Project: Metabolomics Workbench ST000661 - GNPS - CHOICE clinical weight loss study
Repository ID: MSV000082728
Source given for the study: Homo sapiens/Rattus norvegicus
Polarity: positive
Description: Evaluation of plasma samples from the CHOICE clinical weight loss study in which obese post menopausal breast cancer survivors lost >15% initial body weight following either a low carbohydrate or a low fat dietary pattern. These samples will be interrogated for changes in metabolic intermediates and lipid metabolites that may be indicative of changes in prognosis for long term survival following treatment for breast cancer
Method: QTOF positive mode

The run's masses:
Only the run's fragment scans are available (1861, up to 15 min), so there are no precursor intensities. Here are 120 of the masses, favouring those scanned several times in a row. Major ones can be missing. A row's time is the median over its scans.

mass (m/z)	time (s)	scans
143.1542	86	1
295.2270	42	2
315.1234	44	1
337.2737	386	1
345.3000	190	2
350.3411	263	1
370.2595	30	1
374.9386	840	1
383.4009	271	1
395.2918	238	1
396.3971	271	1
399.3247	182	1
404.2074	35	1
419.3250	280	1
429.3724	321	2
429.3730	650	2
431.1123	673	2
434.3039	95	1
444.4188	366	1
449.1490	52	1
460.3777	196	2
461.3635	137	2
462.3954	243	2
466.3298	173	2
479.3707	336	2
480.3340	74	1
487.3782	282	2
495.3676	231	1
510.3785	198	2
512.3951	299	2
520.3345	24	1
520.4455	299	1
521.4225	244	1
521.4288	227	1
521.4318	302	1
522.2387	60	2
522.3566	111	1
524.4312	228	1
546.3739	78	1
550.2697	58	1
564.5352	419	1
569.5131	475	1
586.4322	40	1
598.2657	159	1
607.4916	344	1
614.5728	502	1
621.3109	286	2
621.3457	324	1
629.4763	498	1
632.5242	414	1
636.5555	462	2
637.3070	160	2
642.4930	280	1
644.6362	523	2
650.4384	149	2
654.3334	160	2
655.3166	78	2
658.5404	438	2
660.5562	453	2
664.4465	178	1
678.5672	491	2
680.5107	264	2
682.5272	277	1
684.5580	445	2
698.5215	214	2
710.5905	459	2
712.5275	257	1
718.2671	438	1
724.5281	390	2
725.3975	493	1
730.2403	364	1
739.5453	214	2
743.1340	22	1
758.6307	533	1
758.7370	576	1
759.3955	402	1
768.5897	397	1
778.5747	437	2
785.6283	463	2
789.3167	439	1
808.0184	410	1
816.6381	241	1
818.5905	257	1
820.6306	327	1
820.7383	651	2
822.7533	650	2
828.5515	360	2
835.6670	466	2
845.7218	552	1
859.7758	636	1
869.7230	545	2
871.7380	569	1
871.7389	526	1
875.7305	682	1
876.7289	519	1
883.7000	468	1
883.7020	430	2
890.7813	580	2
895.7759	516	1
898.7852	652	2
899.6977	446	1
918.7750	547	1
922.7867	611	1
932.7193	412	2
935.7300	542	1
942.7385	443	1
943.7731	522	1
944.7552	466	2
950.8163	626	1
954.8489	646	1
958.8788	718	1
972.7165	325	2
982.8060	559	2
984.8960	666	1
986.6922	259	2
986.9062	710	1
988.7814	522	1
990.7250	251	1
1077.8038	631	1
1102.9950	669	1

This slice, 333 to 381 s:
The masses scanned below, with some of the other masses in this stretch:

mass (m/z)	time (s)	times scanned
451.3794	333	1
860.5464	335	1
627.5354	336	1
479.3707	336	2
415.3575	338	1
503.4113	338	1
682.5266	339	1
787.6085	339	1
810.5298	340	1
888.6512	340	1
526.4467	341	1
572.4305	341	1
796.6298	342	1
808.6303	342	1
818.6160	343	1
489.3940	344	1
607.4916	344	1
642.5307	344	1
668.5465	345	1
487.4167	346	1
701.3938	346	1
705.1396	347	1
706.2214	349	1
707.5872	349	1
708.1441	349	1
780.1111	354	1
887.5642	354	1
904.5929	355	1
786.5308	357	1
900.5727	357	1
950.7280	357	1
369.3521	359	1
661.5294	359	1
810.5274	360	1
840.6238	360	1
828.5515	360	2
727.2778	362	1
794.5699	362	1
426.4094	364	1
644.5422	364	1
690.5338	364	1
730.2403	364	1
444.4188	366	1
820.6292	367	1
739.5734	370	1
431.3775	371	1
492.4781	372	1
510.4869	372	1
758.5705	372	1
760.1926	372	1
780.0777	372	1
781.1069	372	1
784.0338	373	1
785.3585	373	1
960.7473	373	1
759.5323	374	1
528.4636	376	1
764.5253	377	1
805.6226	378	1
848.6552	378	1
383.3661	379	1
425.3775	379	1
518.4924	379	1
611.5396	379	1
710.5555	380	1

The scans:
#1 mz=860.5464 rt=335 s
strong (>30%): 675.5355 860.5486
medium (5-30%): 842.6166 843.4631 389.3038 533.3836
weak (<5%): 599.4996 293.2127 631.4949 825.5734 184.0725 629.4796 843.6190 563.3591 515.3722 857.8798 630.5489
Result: Fragments are those of a phosphatidylserine. Mass fits PS 42:8, C48H78NO10P, as [M+H]+.
Peaks:
  389.3038 = C25H41O3+
  533.3836 = C32H53O6+
  860.5486 = C48H79NO10P+ precursor

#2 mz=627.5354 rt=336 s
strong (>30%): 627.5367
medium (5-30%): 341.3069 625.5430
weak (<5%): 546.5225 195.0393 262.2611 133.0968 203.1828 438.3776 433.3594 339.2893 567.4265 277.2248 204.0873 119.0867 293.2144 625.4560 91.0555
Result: Best ion formula, uncertain: C41H71O4+. This scan alone may not settle the call.

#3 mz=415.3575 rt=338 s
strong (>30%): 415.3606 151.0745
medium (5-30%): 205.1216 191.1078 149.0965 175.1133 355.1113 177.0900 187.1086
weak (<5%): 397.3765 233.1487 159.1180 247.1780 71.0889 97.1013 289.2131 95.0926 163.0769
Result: Small ions: 159.1180 C12H15+, 149.0965 C10H13O+, 97.1013 C7H13+.

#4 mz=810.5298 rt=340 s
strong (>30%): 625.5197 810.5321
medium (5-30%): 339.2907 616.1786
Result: Lipid: PS 38:5 (C44H76NO10P, [M+H]+).
Peaks:
  339.2907 = C21H39O3+
  810.5321 = C44H77NO10P+ precursor

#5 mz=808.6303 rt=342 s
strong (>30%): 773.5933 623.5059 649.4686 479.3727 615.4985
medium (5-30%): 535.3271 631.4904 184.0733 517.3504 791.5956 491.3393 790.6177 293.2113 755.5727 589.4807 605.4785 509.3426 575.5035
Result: Mass differences fit H2O to 790.6177, H2O + NH3 to 773.5933.

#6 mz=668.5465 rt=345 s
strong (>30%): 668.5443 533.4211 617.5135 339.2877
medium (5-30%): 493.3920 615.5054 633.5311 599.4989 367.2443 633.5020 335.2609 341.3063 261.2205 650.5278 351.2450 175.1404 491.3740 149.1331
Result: Best ion formula, uncertain: C39H74NO7+. This scan alone may not settle the call.

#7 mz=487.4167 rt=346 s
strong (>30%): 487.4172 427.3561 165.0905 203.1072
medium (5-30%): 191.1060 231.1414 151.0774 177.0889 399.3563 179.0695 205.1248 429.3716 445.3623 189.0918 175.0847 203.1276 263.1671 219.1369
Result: Tentative formulas, best first: C32H55O3+, score 0.36.

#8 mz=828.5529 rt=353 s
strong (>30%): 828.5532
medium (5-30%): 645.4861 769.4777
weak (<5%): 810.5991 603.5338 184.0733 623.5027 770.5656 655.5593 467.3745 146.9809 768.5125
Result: Ion C46H80NNaO8P+, likely [M+Na]+ of C46H80NO8P; structure open. (p = 0.91). Class: Glycerophospholipids.
Peaks:
  467.3745 = C28H51O5+
  769.4777 = C43H71NaO8P+
  828.5532 = C46H80NNaO8P+ precursor

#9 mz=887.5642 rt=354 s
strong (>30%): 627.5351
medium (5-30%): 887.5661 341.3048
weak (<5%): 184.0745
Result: Tentatively the lipid PI 38:4 (C47H83O13P, [M+H]+). (p = 0.60).
Peaks:
  341.3048 = C21H41O3+
  627.5351 = C41H71O4+
  887.5661 = C47H84O13P+ precursor

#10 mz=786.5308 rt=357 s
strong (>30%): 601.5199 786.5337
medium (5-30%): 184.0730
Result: Fragments are those of a phosphatidylserine. Mass fits PS 36:3, C42H76NO10P, as [M+H]+.
Peaks:
  601.5199 = C39H69O4+
  786.5337 = C42H77NO10P+ precursor

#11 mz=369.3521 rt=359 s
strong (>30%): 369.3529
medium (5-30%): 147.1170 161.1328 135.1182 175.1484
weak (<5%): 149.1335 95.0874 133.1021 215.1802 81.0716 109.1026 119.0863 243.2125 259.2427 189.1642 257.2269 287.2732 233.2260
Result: Tentatively Cholesterol, CC(C)CCCC(C)C1CCC2C3CC=C4CC(O)CCC4(C)C3CCC12C or a related isomer (C27H46O, [M+H-H2O]+). (p = 0.61). Class: Steroids and steroid derivatives.
Structure candidates for C27H46O [M+H-H2O]+, most likely first:
  Cholesterol, CC(C)CCCC(C)C1CCC2C3CC=C4CC(O)CCC4(C)C3CCC12C 30%
  something else 70%
Peaks:
  119.0863 = C9H11+
  133.1021 = C10H13+
  147.1170 = C11H15+
  149.1335 = C11H17+
  161.1328 = C12H17+
  175.1484 = C13H19+
  189.1642 = C14H21+
  215.1802 = C16H23+
  233.2260 = C17H29+
  243.2125 = C18H27+
  257.2269 = C19H29+
  259.2427 = C19H31+
  287.2732 = C21H35+
  369.3529 = C27H45+ precursor

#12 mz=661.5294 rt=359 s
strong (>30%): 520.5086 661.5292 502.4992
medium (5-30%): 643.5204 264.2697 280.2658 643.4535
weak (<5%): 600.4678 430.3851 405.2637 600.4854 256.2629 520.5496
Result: Likely the lipid PE-Cer 34:1;O2 (C36H73N2O6P, [M+H]+). (p = 0.73).
Peaks:
  264.2697 = C18H34N+
  502.4992 = C34H64NO+
  520.5086 = C34H66NO2+
  643.5204 = C36H72N2O5P+
  661.5292 = C36H74N2O6P+ precursor

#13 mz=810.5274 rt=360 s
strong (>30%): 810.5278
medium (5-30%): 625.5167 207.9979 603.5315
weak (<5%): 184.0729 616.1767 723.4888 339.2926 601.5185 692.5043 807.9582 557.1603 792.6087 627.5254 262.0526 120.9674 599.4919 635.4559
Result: phosphatidylserine; PS 38:5; C44H76NO10P; [M+H]+.

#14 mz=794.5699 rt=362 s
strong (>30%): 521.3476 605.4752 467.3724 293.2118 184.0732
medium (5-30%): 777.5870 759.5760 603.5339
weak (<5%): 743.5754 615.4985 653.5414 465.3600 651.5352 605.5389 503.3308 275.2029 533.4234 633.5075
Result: The ion is C45H81NO8P+.

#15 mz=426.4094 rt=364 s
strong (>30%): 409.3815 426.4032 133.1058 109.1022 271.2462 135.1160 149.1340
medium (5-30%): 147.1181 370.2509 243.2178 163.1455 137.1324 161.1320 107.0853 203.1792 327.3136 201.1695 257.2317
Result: Small ions: 161.1320 C12H17+, 137.1324 C10H17+, 109.1022 C8H13+, 107.0853 C8H11+.

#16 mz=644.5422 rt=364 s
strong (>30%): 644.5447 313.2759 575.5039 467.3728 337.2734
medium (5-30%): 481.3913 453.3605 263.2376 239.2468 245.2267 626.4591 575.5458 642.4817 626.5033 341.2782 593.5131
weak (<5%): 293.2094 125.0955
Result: Best ion formula, uncertain: C37H74NO7+.

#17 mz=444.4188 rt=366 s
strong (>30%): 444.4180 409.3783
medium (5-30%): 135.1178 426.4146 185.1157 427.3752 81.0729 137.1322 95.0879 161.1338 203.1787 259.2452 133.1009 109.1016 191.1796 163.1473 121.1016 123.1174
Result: The ion is C30H54NO+. This scan alone may not settle the call.

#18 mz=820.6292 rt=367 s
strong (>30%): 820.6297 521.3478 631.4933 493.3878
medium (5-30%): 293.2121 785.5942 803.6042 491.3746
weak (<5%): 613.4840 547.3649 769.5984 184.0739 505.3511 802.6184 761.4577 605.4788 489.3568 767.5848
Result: Mass differences fit NH3 to 803.6042, H2O + NH3 to 785.5942.

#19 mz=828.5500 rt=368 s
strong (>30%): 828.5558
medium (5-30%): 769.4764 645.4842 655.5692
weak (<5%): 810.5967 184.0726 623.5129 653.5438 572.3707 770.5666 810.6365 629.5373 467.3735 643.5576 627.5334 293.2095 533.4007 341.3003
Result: Best ion formula, uncertain: C46H80NNaO8P+. (p = 0.68). Class: Glycerophospholipids.
Peaks:
  293.2095 = C16H30NaO3+
  533.4007 = C36H53O3+
  655.5692 = C43H75O4+
  769.4764 = C43H71NaO8P+
  828.5558 = C46H80NNaO8P+ precursor

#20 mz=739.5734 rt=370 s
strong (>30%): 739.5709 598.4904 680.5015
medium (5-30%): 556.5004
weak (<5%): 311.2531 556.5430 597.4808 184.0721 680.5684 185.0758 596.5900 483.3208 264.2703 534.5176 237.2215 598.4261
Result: Best ion formula, uncertain: C40H81N2NaO6P+.

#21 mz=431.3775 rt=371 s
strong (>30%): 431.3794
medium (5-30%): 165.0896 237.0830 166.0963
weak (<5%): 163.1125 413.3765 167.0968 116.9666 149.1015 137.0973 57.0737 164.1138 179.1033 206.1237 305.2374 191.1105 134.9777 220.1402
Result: Small ions: 163.1125 C11H15O+, 137.0973 C9H13O+.

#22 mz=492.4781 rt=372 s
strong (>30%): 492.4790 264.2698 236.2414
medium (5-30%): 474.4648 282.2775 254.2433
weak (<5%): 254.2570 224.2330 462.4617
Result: The ion is C32H62NO2+. This scan alone may not settle the call.

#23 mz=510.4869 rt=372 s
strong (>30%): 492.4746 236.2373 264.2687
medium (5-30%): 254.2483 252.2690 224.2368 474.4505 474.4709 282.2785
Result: Level 3: Cer 32:1;O2 | C32H63NO3 | [M+H]+.
Peaks:
  224.2368 = C15H30N+
  236.2373 = C16H30N+
  252.2690 = C17H34N+
  254.2483 = C16H32NO+
  264.2687 = C18H34N+
  282.2785 = C18H36NO+

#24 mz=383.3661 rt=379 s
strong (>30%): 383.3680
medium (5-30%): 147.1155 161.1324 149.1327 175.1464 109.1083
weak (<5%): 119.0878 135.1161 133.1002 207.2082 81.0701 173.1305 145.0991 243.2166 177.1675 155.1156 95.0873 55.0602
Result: Best ion formula, uncertain: C28H47+.

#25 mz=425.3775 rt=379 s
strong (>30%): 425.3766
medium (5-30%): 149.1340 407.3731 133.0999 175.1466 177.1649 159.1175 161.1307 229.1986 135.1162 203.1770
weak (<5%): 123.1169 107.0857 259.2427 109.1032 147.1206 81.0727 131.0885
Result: The ion is C30H49O+.

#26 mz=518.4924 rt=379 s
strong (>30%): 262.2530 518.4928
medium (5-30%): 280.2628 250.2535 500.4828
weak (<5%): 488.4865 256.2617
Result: The ion is C34H64NO2+. (p = 1.00).
Peaks:
  250.2535 = C17H32N+
  262.2530 = C18H32N+
  280.2628 = C18H34NO+
  500.4828 = C34H62NO+
  518.4928 = C34H64NO2+ precursor

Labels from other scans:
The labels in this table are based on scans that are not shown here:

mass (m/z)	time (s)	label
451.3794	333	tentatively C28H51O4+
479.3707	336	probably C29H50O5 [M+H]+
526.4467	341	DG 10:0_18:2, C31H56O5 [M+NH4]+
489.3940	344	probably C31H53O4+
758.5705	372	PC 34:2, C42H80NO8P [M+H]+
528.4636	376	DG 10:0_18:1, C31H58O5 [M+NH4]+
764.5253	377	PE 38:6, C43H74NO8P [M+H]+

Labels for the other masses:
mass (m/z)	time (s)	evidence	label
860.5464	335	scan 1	PS 42:8, C48H78NO10P [M+H]+
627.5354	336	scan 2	tentatively C41H71O4+
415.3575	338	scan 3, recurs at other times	unknown (perhaps background, or a peak's tail)
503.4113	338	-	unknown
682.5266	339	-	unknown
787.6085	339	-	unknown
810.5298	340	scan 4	PS 38:5, C44H76NO10P [M+H]+
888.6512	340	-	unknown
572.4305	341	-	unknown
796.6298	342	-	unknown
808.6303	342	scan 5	unknown
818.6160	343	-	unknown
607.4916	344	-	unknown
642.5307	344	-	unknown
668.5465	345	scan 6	tentatively C39H74NO7+
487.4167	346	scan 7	unknown
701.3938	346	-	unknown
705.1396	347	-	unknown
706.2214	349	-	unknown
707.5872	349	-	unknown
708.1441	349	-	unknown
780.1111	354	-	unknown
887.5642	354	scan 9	tentatively PI 38:4, C47H83O13P [M+H]+
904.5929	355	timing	probably [M+NH4]+ of the molecule that gives 887.5642 (tentatively PI 38:4)
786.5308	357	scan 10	PS 36:3, C42H76NO10P [M+H]+
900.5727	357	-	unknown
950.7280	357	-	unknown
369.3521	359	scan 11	tentatively Cholesterol or an isomer, C27H46O [M+H-H2O]+
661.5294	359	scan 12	likely PE-Cer 34:1;O2, C36H73N2O6P [M+H]+
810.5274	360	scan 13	PS 38:5, C44H76NO10P [M+H]+
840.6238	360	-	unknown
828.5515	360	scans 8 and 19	probably C46H80NO8P [M+Na]+
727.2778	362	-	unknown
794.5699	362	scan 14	probably C45H81NO8P+
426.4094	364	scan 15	unknown
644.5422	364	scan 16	tentatively C37H74NO7+
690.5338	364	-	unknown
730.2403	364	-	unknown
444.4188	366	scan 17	probably C30H54NO+
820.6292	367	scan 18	unknown
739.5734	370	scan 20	tentatively C40H81N2NaO6P+
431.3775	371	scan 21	unknown
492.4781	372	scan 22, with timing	probably [M+H-H2O]+ of the molecule that gives 510.4869 (Cer 32:1;O2)
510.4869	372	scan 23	Cer 32:1;O2, C32H63NO3 [M+H]+
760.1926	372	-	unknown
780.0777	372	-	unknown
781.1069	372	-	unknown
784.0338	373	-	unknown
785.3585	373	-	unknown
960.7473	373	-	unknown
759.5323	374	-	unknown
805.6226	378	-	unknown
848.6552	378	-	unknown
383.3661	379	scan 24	tentatively C28H47+
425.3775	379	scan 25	probably C30H49O+
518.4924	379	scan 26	C34H64NO2+
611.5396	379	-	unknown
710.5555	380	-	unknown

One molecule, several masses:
- At 354 s, 2 masses probably come from one molecule, tentatively PI 38:4 (C47H83O13P): 887.5642 [M+H]+ and 904.5929 [M+NH4]+.
- At 372 s, 2 masses probably come from one molecule, Cer 32:1;O2 (C32H63NO3): 510.4869 [M+H]+ and 492.4781 [M+H-H2O]+.